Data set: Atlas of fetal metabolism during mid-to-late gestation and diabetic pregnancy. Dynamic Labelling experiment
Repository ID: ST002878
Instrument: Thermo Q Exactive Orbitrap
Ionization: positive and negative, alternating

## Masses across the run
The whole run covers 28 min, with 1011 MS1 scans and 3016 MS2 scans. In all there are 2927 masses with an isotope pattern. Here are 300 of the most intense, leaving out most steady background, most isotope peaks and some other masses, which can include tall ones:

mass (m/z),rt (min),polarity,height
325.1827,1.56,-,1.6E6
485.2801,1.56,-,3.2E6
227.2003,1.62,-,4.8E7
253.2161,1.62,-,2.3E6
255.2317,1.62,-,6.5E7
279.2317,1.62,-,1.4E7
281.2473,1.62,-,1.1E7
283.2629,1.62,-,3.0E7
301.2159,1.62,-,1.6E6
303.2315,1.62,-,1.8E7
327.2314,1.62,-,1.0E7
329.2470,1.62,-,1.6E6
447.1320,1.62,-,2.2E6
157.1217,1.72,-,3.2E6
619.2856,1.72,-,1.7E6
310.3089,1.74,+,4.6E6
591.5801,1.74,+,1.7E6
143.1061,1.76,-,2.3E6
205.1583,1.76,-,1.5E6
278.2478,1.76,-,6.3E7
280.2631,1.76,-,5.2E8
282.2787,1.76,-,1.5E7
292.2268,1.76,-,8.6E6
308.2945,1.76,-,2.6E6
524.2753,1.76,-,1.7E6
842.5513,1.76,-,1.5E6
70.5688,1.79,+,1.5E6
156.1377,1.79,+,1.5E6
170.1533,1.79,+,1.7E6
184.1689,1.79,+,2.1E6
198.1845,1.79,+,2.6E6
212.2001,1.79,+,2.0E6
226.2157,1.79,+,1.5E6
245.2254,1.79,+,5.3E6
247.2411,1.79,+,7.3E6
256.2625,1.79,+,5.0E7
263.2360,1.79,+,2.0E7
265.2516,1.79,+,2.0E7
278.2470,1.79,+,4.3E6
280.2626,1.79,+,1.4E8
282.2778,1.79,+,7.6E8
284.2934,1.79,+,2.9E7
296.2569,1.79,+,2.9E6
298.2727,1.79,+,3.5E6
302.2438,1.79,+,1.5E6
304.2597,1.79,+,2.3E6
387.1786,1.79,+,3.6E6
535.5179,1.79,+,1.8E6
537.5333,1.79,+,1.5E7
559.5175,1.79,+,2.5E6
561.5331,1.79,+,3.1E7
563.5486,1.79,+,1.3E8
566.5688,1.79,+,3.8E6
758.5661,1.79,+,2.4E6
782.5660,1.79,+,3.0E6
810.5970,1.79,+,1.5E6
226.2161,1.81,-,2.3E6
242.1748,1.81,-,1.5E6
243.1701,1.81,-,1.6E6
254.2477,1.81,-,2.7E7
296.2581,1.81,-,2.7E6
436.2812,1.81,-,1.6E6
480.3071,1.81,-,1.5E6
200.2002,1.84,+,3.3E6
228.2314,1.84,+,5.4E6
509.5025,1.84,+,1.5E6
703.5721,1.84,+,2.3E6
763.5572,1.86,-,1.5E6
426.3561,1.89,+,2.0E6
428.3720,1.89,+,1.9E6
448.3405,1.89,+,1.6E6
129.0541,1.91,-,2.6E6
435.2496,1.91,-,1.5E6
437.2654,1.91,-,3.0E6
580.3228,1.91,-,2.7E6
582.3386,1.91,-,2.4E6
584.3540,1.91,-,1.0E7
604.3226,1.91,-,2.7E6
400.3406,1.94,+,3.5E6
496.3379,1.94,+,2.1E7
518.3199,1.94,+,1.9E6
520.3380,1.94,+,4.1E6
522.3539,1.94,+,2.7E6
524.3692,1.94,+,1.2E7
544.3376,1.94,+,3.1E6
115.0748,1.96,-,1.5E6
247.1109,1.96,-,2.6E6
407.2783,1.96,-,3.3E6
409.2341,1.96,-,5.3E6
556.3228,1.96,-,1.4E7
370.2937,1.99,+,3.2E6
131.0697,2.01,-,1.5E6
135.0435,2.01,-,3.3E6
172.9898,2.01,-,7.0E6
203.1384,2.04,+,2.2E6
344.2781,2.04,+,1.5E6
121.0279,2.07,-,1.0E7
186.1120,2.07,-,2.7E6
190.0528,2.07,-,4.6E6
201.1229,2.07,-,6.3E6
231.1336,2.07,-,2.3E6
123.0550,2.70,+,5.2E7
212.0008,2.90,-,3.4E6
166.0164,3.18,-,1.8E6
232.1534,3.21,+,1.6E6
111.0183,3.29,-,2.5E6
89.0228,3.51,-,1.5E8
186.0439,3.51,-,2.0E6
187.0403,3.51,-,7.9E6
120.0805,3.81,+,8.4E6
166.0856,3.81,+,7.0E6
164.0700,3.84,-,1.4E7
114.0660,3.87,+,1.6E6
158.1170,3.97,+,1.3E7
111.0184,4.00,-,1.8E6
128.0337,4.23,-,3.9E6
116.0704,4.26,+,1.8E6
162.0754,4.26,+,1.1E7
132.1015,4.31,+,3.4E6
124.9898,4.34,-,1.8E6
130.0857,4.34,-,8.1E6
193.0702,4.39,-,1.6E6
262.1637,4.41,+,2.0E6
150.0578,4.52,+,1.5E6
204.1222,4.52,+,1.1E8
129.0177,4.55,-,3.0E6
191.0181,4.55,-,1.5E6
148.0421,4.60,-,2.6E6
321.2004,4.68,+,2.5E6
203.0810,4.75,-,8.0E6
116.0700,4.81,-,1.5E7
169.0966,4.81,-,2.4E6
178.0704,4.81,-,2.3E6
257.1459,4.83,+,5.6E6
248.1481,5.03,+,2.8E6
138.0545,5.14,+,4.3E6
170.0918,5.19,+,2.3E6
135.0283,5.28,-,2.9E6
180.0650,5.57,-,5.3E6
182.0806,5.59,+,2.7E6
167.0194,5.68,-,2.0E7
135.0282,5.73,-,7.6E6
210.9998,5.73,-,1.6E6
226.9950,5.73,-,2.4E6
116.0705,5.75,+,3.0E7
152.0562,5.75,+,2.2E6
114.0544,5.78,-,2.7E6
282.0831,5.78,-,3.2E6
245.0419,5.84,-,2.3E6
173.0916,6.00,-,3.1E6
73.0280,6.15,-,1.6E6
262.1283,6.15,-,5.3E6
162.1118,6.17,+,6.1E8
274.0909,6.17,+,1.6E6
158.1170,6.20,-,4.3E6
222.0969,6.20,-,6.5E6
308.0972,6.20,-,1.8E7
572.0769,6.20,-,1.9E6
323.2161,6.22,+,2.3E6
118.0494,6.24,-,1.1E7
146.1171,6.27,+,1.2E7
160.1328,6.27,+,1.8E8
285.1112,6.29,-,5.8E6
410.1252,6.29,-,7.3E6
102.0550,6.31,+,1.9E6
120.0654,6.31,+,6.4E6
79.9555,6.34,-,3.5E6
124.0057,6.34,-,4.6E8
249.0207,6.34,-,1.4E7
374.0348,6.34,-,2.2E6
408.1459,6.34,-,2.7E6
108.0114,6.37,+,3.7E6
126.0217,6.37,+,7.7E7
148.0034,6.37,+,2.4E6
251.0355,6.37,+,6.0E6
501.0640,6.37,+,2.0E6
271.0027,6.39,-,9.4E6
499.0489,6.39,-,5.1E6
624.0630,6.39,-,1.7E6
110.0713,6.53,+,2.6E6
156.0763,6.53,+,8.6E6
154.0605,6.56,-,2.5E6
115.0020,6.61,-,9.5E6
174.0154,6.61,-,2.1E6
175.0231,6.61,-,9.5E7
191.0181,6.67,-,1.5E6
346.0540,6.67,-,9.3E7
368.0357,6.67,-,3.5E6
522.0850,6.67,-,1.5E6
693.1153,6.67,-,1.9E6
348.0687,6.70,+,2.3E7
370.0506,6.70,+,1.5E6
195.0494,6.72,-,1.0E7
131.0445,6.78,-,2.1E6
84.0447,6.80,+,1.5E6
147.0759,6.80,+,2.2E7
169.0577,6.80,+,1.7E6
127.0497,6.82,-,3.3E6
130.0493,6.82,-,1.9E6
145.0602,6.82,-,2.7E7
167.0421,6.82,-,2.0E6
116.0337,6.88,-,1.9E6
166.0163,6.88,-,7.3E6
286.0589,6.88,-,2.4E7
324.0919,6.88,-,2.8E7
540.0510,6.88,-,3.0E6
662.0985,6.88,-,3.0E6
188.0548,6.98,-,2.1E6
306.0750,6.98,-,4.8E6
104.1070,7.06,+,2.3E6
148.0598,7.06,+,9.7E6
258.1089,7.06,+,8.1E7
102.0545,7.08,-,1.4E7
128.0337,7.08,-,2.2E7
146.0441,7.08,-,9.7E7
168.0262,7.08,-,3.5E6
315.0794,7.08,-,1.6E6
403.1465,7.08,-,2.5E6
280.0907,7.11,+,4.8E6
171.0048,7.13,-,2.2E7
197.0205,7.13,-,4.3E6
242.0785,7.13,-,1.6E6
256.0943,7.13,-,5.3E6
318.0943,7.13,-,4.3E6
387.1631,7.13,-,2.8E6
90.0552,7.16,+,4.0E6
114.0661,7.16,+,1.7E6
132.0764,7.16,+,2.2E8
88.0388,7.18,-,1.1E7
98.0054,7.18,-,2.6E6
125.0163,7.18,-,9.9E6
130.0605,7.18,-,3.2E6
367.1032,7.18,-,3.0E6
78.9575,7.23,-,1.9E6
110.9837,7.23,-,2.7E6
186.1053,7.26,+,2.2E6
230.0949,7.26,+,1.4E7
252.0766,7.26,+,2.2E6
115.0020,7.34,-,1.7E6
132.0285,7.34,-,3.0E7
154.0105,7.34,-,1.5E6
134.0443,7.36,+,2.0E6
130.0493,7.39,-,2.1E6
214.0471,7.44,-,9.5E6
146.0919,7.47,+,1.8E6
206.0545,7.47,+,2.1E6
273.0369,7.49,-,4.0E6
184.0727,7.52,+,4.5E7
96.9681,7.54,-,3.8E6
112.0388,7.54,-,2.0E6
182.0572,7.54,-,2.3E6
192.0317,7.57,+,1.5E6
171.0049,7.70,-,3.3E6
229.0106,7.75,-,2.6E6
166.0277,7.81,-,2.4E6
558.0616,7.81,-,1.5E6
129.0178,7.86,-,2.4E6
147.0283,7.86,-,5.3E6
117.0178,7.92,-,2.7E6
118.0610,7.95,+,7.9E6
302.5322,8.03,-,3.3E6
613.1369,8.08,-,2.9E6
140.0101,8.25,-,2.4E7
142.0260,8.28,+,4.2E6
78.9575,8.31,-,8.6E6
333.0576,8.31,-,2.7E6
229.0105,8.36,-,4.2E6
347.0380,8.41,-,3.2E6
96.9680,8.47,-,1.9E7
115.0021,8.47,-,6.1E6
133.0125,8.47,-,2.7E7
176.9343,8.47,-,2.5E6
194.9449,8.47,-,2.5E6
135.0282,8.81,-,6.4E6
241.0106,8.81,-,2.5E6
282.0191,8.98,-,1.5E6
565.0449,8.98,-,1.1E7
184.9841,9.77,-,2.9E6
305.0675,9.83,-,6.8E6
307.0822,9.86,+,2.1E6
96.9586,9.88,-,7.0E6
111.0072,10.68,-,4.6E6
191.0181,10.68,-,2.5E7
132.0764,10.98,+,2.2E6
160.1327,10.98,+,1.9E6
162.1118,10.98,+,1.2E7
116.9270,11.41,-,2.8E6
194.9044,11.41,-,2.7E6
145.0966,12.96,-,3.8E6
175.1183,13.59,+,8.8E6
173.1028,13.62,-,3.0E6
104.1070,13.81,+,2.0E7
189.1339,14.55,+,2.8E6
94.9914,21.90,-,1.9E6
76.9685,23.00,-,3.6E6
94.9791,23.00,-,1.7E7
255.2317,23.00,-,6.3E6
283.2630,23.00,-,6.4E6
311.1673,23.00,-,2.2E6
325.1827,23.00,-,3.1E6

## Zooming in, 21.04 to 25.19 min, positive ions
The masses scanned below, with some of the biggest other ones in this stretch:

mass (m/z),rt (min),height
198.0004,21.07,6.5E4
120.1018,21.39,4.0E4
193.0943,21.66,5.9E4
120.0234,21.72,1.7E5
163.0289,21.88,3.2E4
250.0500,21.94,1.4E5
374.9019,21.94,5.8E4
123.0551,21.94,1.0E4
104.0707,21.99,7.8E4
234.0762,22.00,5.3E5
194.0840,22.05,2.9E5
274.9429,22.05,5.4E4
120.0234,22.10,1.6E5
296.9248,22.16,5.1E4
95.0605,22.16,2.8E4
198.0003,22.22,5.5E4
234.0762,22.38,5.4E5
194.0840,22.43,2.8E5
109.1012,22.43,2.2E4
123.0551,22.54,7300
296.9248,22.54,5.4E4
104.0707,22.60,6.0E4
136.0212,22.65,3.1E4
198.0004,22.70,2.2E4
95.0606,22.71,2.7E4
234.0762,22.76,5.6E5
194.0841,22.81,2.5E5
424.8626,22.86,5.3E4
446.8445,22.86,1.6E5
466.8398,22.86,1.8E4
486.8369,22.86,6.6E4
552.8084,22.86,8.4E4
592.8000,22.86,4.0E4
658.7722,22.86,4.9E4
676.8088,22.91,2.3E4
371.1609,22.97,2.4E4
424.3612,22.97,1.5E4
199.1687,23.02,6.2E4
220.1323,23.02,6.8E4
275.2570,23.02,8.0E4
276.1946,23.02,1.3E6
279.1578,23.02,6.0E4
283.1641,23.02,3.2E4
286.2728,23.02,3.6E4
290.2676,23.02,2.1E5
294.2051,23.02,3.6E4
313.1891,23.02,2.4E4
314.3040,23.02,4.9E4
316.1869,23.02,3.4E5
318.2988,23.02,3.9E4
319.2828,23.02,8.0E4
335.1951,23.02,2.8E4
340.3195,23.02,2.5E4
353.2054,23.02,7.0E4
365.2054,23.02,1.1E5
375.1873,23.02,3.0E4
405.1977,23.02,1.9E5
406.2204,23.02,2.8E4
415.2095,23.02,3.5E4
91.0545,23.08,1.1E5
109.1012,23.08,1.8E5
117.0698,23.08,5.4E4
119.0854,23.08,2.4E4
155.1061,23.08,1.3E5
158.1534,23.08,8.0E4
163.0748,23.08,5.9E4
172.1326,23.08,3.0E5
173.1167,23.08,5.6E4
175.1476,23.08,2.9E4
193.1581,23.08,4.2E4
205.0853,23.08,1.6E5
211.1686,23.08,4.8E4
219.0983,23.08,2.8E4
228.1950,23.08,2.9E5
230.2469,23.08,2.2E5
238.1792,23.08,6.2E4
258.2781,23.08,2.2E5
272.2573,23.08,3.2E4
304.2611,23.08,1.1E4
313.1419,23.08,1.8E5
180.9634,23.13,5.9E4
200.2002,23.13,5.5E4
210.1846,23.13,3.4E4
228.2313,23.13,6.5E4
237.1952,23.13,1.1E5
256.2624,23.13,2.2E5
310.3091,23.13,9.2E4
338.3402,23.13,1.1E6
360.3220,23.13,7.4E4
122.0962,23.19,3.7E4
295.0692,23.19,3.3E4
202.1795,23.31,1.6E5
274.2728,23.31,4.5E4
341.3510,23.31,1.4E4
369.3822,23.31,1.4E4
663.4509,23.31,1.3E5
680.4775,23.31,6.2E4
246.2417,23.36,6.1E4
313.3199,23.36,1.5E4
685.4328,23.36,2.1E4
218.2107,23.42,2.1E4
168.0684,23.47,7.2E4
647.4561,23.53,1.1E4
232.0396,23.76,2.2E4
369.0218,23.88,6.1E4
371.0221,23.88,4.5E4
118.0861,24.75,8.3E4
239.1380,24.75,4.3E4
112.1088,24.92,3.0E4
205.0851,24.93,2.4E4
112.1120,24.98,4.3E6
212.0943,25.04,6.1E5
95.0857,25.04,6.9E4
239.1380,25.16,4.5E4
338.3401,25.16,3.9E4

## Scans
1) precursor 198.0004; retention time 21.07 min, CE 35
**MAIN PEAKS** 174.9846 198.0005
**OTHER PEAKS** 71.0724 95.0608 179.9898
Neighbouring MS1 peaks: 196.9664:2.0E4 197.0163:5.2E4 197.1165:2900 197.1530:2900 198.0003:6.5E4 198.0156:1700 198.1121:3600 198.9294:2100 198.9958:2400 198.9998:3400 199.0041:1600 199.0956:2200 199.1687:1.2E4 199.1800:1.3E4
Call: Reads as inorganic or metal-containing ion. A better scan would help confirm this.

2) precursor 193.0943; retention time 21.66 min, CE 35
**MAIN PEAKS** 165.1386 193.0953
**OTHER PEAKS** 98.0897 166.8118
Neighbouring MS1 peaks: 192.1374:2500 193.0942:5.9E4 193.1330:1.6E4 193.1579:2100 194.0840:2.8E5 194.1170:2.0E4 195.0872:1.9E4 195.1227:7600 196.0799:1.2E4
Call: Best ion formula, uncertain: C8H14N2NaO2+. This ion alone may not settle the call. Some main peaks are unassigned, so the spectrum may be mixed.

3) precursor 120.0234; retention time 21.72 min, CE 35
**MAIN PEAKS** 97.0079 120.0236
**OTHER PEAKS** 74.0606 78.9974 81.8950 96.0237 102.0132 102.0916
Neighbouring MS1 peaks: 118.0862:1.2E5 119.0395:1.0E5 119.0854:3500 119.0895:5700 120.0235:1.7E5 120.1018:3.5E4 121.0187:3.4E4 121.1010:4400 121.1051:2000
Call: Mass differences fit H2O to 102.0132.

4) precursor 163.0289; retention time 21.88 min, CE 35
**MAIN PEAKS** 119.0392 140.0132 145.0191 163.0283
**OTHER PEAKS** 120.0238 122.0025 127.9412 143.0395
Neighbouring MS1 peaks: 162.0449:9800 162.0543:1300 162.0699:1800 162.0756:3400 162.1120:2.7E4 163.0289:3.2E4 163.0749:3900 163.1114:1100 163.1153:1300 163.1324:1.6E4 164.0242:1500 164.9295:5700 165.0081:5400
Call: Mass differences fit H2O to 145.0191, HNCO to 120.0238, CO2 to 119.0392.

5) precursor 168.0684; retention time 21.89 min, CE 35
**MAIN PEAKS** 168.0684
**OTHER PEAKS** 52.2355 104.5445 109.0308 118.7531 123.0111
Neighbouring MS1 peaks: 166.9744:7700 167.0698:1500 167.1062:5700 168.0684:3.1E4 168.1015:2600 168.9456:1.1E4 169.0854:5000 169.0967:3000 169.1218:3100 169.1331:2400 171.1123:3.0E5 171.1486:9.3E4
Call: Best ion formula, uncertain: C5H14NO3S+. May be an in-source fragment.
Assigned peaks:
109.0308: C3H9O2S+
123.0111: C3H7O3S+
168.0684: C5H14NO3S+ precursor

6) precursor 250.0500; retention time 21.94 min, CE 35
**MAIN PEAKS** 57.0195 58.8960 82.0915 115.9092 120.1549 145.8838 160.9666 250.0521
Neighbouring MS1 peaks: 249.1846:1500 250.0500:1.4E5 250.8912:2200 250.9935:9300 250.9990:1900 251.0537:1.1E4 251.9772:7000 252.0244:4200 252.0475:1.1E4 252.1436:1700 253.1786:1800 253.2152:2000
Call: The ion is C7H17KNO4S+. This ion alone may not settle the call.

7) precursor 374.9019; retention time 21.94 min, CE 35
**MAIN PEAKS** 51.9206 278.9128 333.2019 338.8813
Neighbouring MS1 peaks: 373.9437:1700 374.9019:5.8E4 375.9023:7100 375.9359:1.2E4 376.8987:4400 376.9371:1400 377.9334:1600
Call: Reads as inorganic or metal-containing ion.

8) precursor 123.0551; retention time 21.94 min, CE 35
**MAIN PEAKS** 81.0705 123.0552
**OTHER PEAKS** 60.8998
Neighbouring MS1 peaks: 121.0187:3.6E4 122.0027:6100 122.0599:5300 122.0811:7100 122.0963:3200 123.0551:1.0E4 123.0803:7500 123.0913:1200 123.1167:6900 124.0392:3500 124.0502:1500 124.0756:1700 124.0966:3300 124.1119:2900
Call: The ion is C6H7N2O+. A better scan would help confirm this. The spectrum may be mixed.

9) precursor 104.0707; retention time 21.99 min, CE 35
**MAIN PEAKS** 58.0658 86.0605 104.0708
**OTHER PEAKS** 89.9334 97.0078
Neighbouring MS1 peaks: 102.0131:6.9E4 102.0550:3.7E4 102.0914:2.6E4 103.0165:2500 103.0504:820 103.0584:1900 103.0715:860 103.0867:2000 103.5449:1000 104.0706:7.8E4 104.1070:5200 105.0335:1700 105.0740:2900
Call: The ion is C4H10NO2+. A better scan would help confirm this.
Assigned peaks:
58.0658: C3H8N+
86.0605: C4H8NO+
104.0708: C4H10NO2+ precursor

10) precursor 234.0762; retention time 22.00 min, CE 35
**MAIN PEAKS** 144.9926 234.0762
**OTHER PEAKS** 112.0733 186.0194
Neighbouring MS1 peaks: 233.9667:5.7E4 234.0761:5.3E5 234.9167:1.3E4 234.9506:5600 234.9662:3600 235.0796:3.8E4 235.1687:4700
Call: Tentatively C[N+](C)(CCO)CCCS(=O)(=O)[O-] (C7H17NO4S, [M+Na]+).
Assigned peaks:
112.0733: C4H11NNaO+
144.9926: C3H6NaO3S+
234.0762: C7H17NNaO4S+ precursor
Chance of each structure for C7H17NO4S [M+Na]+:
C[N+](C)(CCO)CCCS(=O)(=O)[O-] 53%
none of these 47%

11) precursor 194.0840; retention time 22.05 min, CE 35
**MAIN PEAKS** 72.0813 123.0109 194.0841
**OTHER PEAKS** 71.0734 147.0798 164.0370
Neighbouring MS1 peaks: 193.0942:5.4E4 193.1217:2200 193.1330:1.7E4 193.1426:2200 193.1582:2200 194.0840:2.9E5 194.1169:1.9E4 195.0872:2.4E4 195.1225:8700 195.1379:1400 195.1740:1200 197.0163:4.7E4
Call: Best ion formula, uncertain: C7H16NO3S+.
Assigned peaks:
72.0813: C4H10N+
123.0109: C3H7O3S+
164.0370: C5H10NO3S+
194.0841: C7H16NO3S+ precursor

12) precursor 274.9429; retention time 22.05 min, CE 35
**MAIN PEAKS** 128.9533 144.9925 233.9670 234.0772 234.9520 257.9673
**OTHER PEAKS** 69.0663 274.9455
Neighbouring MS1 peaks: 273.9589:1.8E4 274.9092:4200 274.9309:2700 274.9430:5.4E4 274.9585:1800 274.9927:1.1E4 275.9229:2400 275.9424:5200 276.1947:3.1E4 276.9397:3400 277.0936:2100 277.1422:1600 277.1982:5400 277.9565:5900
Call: Reads as inorganic or metal-containing ion.

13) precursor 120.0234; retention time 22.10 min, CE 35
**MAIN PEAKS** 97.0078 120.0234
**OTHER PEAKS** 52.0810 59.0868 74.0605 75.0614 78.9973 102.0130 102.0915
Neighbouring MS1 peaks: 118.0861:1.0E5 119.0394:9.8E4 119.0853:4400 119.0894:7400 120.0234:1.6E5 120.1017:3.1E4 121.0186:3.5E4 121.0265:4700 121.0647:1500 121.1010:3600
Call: Unassigned.

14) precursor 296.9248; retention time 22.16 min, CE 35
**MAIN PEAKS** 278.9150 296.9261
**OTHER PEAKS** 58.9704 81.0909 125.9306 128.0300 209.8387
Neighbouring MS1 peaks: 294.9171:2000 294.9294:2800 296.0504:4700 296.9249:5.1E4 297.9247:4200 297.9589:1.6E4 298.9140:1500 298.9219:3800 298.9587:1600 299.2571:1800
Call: Reads as inorganic or metal-containing ion.

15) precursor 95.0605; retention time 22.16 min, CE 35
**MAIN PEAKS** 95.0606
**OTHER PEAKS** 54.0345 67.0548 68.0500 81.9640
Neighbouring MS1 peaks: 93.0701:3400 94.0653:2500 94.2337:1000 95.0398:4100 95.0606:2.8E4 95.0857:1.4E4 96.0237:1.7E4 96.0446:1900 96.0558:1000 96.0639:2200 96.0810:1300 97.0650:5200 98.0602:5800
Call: Likely formula C5H6N2 ([M+H]+, ion C5H7N2+).
Assigned peaks:
54.0345: C3H4N+
68.0500: C4H6N+
95.0606: C5H7N2+ precursor
Chance of each structure for C5H6N2 [M+H]+:
2-methylpyrazine, Cc1cnccn1 18%
1-Vinylimidazole, C=Cn1ccnc1 7%
none of these 75%

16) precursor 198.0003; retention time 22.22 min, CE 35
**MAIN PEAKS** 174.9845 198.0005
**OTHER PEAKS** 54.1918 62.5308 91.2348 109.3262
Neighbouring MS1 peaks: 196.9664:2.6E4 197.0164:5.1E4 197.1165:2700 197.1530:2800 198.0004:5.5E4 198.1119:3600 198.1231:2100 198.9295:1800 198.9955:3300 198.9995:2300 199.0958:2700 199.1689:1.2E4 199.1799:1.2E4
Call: Reads as inorganic or metal-containing ion. A better scan would help confirm this.

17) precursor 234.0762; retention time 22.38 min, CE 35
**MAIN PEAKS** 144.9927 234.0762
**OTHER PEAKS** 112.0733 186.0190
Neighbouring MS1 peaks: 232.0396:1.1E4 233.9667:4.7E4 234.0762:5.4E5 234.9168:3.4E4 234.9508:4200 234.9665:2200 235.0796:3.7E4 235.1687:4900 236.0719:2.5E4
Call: Tentatively C[N+](C)(CCO)CCCS(=O)(=O)[O-] (C7H17NO4S, [M+Na]+).
Assigned peaks:
112.0733: C4H11NNaO+
144.9927: C3H6NaO3S+
234.0762: C7H17NNaO4S+ precursor
Chance of each structure for C7H17NO4S [M+Na]+:
C[N+](C)(CCO)CCCS(=O)(=O)[O-] 53%
none of these 47%

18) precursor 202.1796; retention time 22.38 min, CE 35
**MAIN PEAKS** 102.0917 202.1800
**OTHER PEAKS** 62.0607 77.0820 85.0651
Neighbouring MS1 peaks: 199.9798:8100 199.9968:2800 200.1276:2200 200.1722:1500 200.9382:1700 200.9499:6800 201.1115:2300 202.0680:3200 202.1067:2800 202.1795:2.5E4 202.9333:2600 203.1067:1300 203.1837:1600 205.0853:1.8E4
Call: Tentatively 4-Hydroxy-1-(2-hydroxyethyl)-2,2,6,6-tetramethylpiperidine, CC1(C)CC(O)CC(C)(C)N1CCO (C11H23NO2, [M+H]+).
Assigned peaks:
62.0607: C2H8NO+
85.0651: C5H9O+
102.0917: C5H12NO+
202.1800: C11H24NO2+ precursor
Chance of each structure for C11H23NO2 [M+H]+:
4-Hydroxy-1-(2-hydroxyethyl)-2,2,6,6-tetramethylpiperidine, CC1(C)CC(O)CC(C)(C)N1CCO 65%
1-(methoxymethyl)-2,2,6,6-tetramethylpiperidin-4-ol, COCN1C(C)(C)CC(O)CC1(C)C 3%
none of these 32%

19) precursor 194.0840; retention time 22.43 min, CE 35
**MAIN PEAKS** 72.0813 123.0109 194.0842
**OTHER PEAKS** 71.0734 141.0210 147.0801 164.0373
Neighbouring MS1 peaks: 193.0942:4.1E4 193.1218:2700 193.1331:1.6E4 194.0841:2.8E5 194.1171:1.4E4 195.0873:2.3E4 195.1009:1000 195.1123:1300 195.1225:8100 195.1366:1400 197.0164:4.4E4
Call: Best ion formula, uncertain: C7H16NO3S+.
Assigned peaks:
72.0813: C4H10N+
123.0109: C3H7O3S+
164.0373: C5H10NO3S+
194.0842: C7H16NO3S+ precursor

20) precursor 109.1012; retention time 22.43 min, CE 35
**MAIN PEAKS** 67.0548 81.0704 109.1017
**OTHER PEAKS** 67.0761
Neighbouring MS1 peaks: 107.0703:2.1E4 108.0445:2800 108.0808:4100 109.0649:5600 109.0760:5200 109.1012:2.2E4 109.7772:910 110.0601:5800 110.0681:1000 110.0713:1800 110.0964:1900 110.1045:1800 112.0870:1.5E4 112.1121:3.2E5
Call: The ion is C8H13+. A better scan would help confirm this.
Assigned peaks:
67.0548: C5H7+
81.0704: C6H9+
109.1017: C8H13+ precursor

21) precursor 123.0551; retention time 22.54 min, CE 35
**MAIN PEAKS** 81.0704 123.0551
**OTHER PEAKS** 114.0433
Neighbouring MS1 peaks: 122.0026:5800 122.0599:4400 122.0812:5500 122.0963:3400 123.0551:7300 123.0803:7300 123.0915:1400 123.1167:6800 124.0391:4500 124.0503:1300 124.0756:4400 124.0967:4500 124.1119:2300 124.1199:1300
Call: The ion is C6H7N2O+. A better scan would help confirm this. The spectrum may be mixed.

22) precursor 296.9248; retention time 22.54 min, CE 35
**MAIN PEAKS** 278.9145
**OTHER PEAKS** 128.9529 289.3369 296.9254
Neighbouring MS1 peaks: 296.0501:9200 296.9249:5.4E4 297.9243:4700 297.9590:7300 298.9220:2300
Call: Reads as inorganic or metal-containing ion. A better scan would help confirm this.

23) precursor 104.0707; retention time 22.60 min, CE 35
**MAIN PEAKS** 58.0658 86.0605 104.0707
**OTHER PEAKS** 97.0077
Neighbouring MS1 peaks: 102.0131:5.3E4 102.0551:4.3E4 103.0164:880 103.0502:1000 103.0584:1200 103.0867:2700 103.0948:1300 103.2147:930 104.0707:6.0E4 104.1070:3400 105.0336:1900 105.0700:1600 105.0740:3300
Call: Best ion formula, uncertain: C4H10NO2+.
Assigned peaks:
58.0658: C3H8N+
86.0605: C4H8NO+
104.0707: C4H10NO2+ precursor
Chance of each structure for C4H9NO2 [M+H]+:
2-(dimethylamino)-2-hydroxyacetaldehyde, CN(C)C(O)C=O 23%
Dimethylglycine, CN(C)CC(=O)O 7%
N-Ethylglycine, CCNCC(=O)O 4%
none of these 66%

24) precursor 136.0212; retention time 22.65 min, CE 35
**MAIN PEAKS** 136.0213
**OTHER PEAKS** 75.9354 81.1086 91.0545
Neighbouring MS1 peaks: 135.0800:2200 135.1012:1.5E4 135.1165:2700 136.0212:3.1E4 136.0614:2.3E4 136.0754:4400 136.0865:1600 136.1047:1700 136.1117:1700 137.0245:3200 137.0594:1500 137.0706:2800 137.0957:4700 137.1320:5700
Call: Best ion formula, uncertain: C7H6NS+. The spectrum may be mixed.

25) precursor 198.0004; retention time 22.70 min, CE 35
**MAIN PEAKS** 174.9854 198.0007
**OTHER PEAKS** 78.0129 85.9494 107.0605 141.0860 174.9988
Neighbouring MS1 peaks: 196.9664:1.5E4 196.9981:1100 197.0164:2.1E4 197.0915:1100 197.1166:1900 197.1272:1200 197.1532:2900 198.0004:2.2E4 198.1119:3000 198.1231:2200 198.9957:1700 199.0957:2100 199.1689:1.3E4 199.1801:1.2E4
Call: Reads as inorganic or metal-containing ion. A better scan would help confirm this.

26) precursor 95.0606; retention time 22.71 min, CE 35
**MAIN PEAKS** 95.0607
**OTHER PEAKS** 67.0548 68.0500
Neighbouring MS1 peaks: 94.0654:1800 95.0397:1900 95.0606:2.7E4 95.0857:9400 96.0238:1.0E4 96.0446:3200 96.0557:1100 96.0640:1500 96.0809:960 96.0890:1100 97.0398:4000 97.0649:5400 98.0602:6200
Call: Likely formula C5H6N2 ([M+H]+, ion C5H7N2+).
Assigned peaks:
68.0500: C4H6N+
95.0607: C5H7N2+ precursor
Chance of each structure for C5H6N2 [M+H]+:
2-methylpyrazine, Cc1cnccn1 18%
1-Vinylimidazole, C=Cn1ccnc1 7%
none of these 75%

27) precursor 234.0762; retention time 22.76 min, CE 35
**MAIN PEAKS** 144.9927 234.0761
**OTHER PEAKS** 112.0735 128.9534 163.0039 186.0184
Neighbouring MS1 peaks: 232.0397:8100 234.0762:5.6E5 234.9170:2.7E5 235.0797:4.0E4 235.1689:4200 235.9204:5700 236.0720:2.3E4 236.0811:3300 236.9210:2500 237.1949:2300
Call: Tentatively C[N+](C)(CCO)CCCS(=O)(=O)[O-] (C7H17NO4S, [M+Na]+). Class: Organic sulfonic acids and derivatives.
Assigned peaks:
112.0735: C4H11NNaO+
144.9927: C3H6NaO3S+
163.0039: C3H8NaO4S+
234.0761: C7H17NNaO4S+ precursor
Chance of each structure for C7H17NO4S [M+Na]+:
C[N+](C)(CCO)CCCS(=O)(=O)[O-] 53%
none of these 47%

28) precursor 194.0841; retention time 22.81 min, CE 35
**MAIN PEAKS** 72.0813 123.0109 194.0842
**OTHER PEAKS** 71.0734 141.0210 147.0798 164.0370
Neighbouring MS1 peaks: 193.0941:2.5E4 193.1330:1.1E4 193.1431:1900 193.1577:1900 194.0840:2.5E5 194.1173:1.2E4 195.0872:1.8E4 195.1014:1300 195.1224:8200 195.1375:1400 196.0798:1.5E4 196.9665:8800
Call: Best ion formula, uncertain: C7H16NO3S+.
Assigned peaks:
72.0813: C4H10N+
123.0109: C3H7O3S+
164.0370: C5H10NO3S+
194.0842: C7H16NO3S+ precursor

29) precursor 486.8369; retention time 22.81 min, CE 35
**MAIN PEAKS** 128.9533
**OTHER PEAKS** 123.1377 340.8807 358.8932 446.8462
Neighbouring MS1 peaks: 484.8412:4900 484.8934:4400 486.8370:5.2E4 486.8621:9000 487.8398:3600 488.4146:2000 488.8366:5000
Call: Reads as inorganic or metal-containing ion.

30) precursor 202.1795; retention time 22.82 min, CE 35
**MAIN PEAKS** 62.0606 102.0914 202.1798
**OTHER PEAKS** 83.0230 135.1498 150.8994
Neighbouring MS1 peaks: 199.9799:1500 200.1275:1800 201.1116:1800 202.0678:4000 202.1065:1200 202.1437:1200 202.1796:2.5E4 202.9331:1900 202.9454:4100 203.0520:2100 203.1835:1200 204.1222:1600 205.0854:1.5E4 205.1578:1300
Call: [M+H]+ of C11H23NO2, probably 4-Hydroxy-1-(2-hydroxyethyl)-2,2,6,6-tetramethylpiperidine, CC1(C)CC(O)CC(C)(C)N1CCO.
Assigned peaks:
62.0606: C2H8NO+
102.0914: C5H12NO+
202.1798: C11H24NO2+ precursor
Chance of each structure for C11H23NO2 [M+H]+:
4-Hydroxy-1-(2-hydroxyethyl)-2,2,6,6-tetramethylpiperidine, CC1(C)CC(O)CC(C)(C)N1CCO 77%
1-(methoxymethyl)-2,2,6,6-tetramethylpiperidin-4-ol, COCN1C(C)(C)CC(O)CC1(C)C 3%
none of these 20%

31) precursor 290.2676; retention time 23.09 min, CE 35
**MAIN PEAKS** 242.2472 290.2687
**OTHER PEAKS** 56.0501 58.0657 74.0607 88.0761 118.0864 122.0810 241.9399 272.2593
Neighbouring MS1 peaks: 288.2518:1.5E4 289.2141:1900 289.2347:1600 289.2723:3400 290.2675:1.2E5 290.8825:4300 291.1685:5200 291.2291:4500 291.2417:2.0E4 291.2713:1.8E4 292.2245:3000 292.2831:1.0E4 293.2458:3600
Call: Likely formula C16H35NO3 ([M+H]+, ion C16H36NO3+).
Assigned peaks:
56.0501: C3H6N+
58.0657: C3H8N+
74.0607: C3H8NO+
88.0761: C4H10NO+
118.0864: C5H12NO2+
122.0810: C4H12NO3+
242.2472: C15H32NO+
272.2593: C16H34NO2+
290.2687: C16H36NO3+ precursor
Chance of each structure for C16H35NO3 [M+H]+:
N,N-bis(2-hydroxyethyl)dodecan-1-amine oxide, CCCCCCCCCCCC[N+]([O-])(CCO)CCO 49%
none of these 51%

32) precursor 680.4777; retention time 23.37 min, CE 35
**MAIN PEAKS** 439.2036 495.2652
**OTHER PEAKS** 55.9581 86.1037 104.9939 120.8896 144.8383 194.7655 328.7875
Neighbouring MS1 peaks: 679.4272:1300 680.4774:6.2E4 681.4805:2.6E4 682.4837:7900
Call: The ion is C42H67NO4P+. This ion alone may not settle the call.
Assigned peaks:
439.2036: C26H32O4P+
495.2652: C30H40O4P+

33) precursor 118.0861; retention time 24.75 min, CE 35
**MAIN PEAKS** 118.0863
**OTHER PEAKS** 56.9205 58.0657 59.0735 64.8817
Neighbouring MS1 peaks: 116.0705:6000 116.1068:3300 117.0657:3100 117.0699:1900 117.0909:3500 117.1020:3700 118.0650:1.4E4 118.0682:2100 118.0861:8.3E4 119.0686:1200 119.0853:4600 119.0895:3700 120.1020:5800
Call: The ion is C5H12NO2+.
Assigned peaks:
58.0657: C3H8N+
118.0863: C5H12NO2+ precursor

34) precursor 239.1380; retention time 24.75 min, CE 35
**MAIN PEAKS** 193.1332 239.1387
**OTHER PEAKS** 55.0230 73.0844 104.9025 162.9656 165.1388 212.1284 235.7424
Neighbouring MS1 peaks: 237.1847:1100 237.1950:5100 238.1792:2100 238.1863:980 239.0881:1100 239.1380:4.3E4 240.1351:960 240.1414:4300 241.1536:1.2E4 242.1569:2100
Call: The ion is C12H19N2O3+.
Assigned peaks:
165.1388: C10H17N2+
193.1332: C11H17N2O+
212.1284: C11H18NO3+
239.1387: C12H19N2O3+ precursor
Chance of each structure for C12H18N2O3 [M+H]+:
O=C(O)C1C2CNCC(C2)C2CCCC(=O)N21 4%
2-amino-6-(2-formyl-5-methylpyrrol-1-yl)hexanoic acid, Cc1ccc(C=O)n1CCCCC(N)C(=O)O (in silico) 4%
O=C(O)C1CC2(CN1)CC1(CCCC1)NC2=O 3%
none of these 89%

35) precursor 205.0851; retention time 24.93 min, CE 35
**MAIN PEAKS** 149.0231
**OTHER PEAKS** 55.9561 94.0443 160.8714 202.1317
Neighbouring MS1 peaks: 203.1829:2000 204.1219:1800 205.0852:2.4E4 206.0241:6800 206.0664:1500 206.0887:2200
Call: The ion is C12H13O3+.
Assigned peaks:
149.0231: C8H5O3+

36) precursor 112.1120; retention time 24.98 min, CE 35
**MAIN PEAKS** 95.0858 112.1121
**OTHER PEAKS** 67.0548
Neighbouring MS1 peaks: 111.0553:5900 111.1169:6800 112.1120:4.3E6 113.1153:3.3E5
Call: The ion is C7H14N+.
Assigned peaks:
67.0548: C5H7+
95.0858: C7H11+
112.1121: C7H14N+ precursor

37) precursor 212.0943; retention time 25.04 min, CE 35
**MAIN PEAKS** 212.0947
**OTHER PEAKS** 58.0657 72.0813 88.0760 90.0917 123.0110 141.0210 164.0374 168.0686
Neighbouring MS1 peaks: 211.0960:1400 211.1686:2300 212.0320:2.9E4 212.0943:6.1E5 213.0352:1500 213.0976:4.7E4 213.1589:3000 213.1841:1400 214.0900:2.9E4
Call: The ion is C7H18NO4S+.
Assigned peaks:
58.0657: C3H8N+
72.0813: C4H10N+
88.0760: C4H10NO+
90.0917: C4H12NO+
123.0110: C3H7O3S+
141.0210: C3H9O4S+
164.0374: C5H10NO3S+
168.0686: C5H14NO3S+
212.0947: C7H18NO4S+ precursor

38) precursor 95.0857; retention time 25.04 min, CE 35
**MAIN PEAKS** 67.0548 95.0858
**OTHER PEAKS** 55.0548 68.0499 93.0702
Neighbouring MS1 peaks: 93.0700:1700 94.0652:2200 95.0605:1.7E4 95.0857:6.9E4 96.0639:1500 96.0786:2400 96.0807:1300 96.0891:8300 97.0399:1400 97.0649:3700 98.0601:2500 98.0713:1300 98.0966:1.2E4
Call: The ion is C7H11+.
Assigned peaks:
55.0548: C4H7+
67.0548: C5H7+
95.0858: C7H11+ precursor

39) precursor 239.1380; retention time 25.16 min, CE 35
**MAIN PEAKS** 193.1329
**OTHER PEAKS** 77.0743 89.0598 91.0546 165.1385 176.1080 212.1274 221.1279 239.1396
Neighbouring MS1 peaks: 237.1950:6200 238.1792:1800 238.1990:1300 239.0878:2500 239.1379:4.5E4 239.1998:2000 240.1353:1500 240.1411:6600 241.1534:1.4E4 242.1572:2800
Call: The ion is C12H19N2O3+.
Assigned peaks:
91.0546: C7H7+
165.1385: C10H17N2+
193.1329: C11H17N2O+
212.1274: C11H18NO3+
221.1279: C12H17N2O2+
239.1396: C12H19N2O3+ precursor
Chance of each structure for C12H18N2O3 [M+H]+:
O=C(O)C1C2CNCC(C2)C2CCCC(=O)N21 4%
2-amino-6-(2-formyl-5-methylpyrrol-1-yl)hexanoic acid, Cc1ccc(C=O)n1CCCCC(N)C(=O)O (in silico) 4%
O=C(O)C1CC2(CN1)CC1(CCCC1)NC2=O 3%
none of these 89%

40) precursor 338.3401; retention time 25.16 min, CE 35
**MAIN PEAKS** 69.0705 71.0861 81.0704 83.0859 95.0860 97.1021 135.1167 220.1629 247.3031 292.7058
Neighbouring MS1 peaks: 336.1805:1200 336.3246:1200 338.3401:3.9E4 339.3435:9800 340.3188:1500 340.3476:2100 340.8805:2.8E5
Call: The ion is C22H44NO+.
Assigned peaks:
69.0705: C5H9+
71.0861: C5H11+
81.0704: C6H9+
83.0859: C6H11+
95.0860: C7H11+
97.1021: C7H13+
135.1167: C10H15+

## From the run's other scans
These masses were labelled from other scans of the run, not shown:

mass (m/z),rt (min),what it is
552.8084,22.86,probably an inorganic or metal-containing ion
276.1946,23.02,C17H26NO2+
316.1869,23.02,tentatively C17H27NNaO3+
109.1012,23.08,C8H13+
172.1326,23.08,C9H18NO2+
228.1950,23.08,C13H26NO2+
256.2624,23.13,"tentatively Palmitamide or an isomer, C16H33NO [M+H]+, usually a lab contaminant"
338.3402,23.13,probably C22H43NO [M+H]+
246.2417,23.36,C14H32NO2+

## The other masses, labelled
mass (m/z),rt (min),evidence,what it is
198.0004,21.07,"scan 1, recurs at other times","probably an inorganic or metal-containing ion (perhaps background, or a peak's tail)"
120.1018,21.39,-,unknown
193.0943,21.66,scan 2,tentatively C8H14N2NaO2+ (the spectrum may be mixed)
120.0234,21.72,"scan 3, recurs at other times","unknown (perhaps background, or a peak's tail)"
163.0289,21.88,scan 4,unknown
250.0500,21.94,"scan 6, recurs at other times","probably C7H17KNO4S+ (perhaps background, or a peak's tail)"
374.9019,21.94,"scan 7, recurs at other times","probably an inorganic or metal-containing ion (perhaps background, or a peak's tail)"
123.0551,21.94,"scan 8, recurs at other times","probably C6H7N2O+ (the spectrum may be mixed) (perhaps background, or a peak's tail)"
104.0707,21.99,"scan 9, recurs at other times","probably C4H10NO2+ (perhaps background, or a peak's tail)"
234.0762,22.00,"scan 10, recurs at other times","tentatively C[N+](C)(CCO)CCCS(=O)(=O)[O-], C7H17NO4S [M+Na]+, usually a lab contaminant (perhaps background, or a peak's tail)"
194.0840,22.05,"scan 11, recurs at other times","tentatively C7H16NO3S+ (perhaps background, or a peak's tail)"
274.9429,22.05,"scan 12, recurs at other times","probably an inorganic or metal-containing ion (perhaps background, or a peak's tail)"
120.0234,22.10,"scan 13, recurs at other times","unknown (perhaps background, or a peak's tail)"
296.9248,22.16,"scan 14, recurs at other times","probably an inorganic or metal-containing ion (perhaps background, or a peak's tail)"
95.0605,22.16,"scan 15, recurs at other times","probably C5H6N2 [M+H]+ (perhaps background, or a peak's tail)"
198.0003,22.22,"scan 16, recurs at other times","probably an inorganic or metal-containing ion (perhaps background, or a peak's tail)"
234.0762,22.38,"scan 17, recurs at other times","tentatively C[N+](C)(CCO)CCCS(=O)(=O)[O-], C7H17NO4S [M+Na]+, usually a lab contaminant (perhaps background, or a peak's tail)"
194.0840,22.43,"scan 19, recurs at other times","tentatively C7H16NO3S+ (perhaps background, or a peak's tail)"
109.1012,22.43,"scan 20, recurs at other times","probably C8H13+ (perhaps background, or a peak's tail)"
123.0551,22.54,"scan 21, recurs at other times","probably C6H7N2O+ (the spectrum may be mixed) (perhaps background, or a peak's tail)"
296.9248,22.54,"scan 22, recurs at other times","probably an inorganic or metal-containing ion (perhaps background, or a peak's tail)"
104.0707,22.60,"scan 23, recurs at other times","tentatively C4H10NO2+ (perhaps background, or a peak's tail)"
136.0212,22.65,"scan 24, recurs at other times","tentatively C7H6NS+ (the spectrum may be mixed) (perhaps background, or a peak's tail)"
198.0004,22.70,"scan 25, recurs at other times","probably an inorganic or metal-containing ion (perhaps background, or a peak's tail)"
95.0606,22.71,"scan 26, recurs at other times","probably C5H6N2 [M+H]+ (perhaps background, or a peak's tail)"
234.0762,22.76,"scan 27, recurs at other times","tentatively C[N+](C)(CCO)CCCS(=O)(=O)[O-], C7H17NO4S [M+Na]+, usually a lab contaminant (perhaps background, or a peak's tail)"
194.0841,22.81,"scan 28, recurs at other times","tentatively C7H16NO3S+ (perhaps background, or a peak's tail)"
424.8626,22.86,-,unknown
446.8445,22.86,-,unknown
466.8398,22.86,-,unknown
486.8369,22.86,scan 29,probably an inorganic or metal-containing ion
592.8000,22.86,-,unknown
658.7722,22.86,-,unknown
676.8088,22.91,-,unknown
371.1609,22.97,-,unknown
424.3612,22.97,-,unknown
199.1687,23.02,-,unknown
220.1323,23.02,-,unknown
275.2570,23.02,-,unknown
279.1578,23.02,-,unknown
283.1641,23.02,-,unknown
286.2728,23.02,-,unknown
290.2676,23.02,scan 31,probably C16H35NO3 [M+H]+
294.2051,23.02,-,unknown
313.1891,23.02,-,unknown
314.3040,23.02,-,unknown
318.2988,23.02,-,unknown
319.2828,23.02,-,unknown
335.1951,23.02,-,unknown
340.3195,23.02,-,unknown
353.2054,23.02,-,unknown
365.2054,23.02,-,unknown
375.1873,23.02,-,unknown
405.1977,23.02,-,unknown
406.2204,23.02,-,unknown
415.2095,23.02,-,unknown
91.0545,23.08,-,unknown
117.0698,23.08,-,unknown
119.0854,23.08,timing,probably [M+H-2H2O]+ of the molecule that gives 172.1326 (C9H14O2)
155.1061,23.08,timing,probably [M+H]+ of the molecule that gives 172.1326 (C9H14O2)
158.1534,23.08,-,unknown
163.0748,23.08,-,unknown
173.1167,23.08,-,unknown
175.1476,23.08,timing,probably [M+H-2H2O]+ of the molecule that gives 228.1950 (C13H22O2)
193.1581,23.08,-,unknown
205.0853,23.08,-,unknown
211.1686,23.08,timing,probably [M+H]+ of the molecule that gives 228.1950 (C13H22O2)
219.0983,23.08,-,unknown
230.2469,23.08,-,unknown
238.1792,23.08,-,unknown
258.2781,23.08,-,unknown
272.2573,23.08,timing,probably [M+H-H2O]+ of the molecule that gives 290.2676 (C16H35NO3)
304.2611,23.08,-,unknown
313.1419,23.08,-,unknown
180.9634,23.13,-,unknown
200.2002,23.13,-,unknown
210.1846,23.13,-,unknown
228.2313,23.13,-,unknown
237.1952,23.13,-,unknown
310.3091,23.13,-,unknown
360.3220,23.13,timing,probably [M+Na]+ of the molecule that gives 338.3402 (C22H43NO)
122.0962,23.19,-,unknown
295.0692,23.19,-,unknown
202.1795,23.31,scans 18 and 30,"likely 4-Hydroxy-1-(2-hydroxyethyl)-2,2,6,6-tetramethylpiperidine, C11H23NO2 [M+H]+, usually a lab contaminant"
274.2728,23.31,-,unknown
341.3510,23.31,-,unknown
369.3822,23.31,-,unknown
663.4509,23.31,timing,probably [M+H]+ of the molecule that gives 680.4775 (C42H63O4P)
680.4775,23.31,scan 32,"probably C42H67NO4P+, which with 663.4509 and 685.4328 fits [M+NH4]+ of C42H63O4P"
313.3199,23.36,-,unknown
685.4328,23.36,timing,probably [M+Na]+ of the molecule that gives 680.4775 (C42H63O4P)
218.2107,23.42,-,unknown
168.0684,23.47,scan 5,tentatively C5H14NO3S+
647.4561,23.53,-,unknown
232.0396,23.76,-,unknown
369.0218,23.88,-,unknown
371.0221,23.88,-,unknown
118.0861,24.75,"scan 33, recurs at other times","C5H12NO2+ (perhaps background, or a peak's tail)"
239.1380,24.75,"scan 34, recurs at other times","C12H19N2O3+ (perhaps background, or a peak's tail)"
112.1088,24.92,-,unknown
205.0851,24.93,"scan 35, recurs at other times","C12H13O3+ (perhaps background, or a peak's tail)"
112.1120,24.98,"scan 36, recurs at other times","C7H14N+ (perhaps background, or a peak's tail)"
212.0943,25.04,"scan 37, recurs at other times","C7H18NO4S+ (perhaps background, or a peak's tail)"
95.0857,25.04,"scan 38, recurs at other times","C7H11+ (perhaps background, or a peak's tail)"
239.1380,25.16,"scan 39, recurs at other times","C12H19N2O3+ (perhaps background, or a peak's tail)"
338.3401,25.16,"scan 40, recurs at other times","C22H44NO+ (perhaps background, or a peak's tail)"

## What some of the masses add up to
- At 23.02 min, 2 masses probably come from one molecule, C16H35NO3: 290.2676 [M+H]+ and 272.2573 [M+H-H2O]+.
- At 23.08 min, 3 masses probably come from one molecule, C9H14O2: 172.1326 [M+NH4]+, 155.1061 [M+H]+ and 119.0854 [M+H-2H2O]+.
- At 23.08 min, 3 masses probably come from one molecule, C13H22O2: 228.1950 [M+NH4]+, 211.1686 [M+H]+ and 175.1476 [M+H-2H2O]+.
- At 23.13 min, 2 masses probably come from one molecule, C22H43NO: 338.3402 [M+H]+ and 360.3220 [M+Na]+.
- At 23.31 min, 3 masses probably come from one molecule, C42H63O4P: 680.4775 [M+NH4]+, 663.4509 [M+H]+ and 685.4328 [M+Na]+.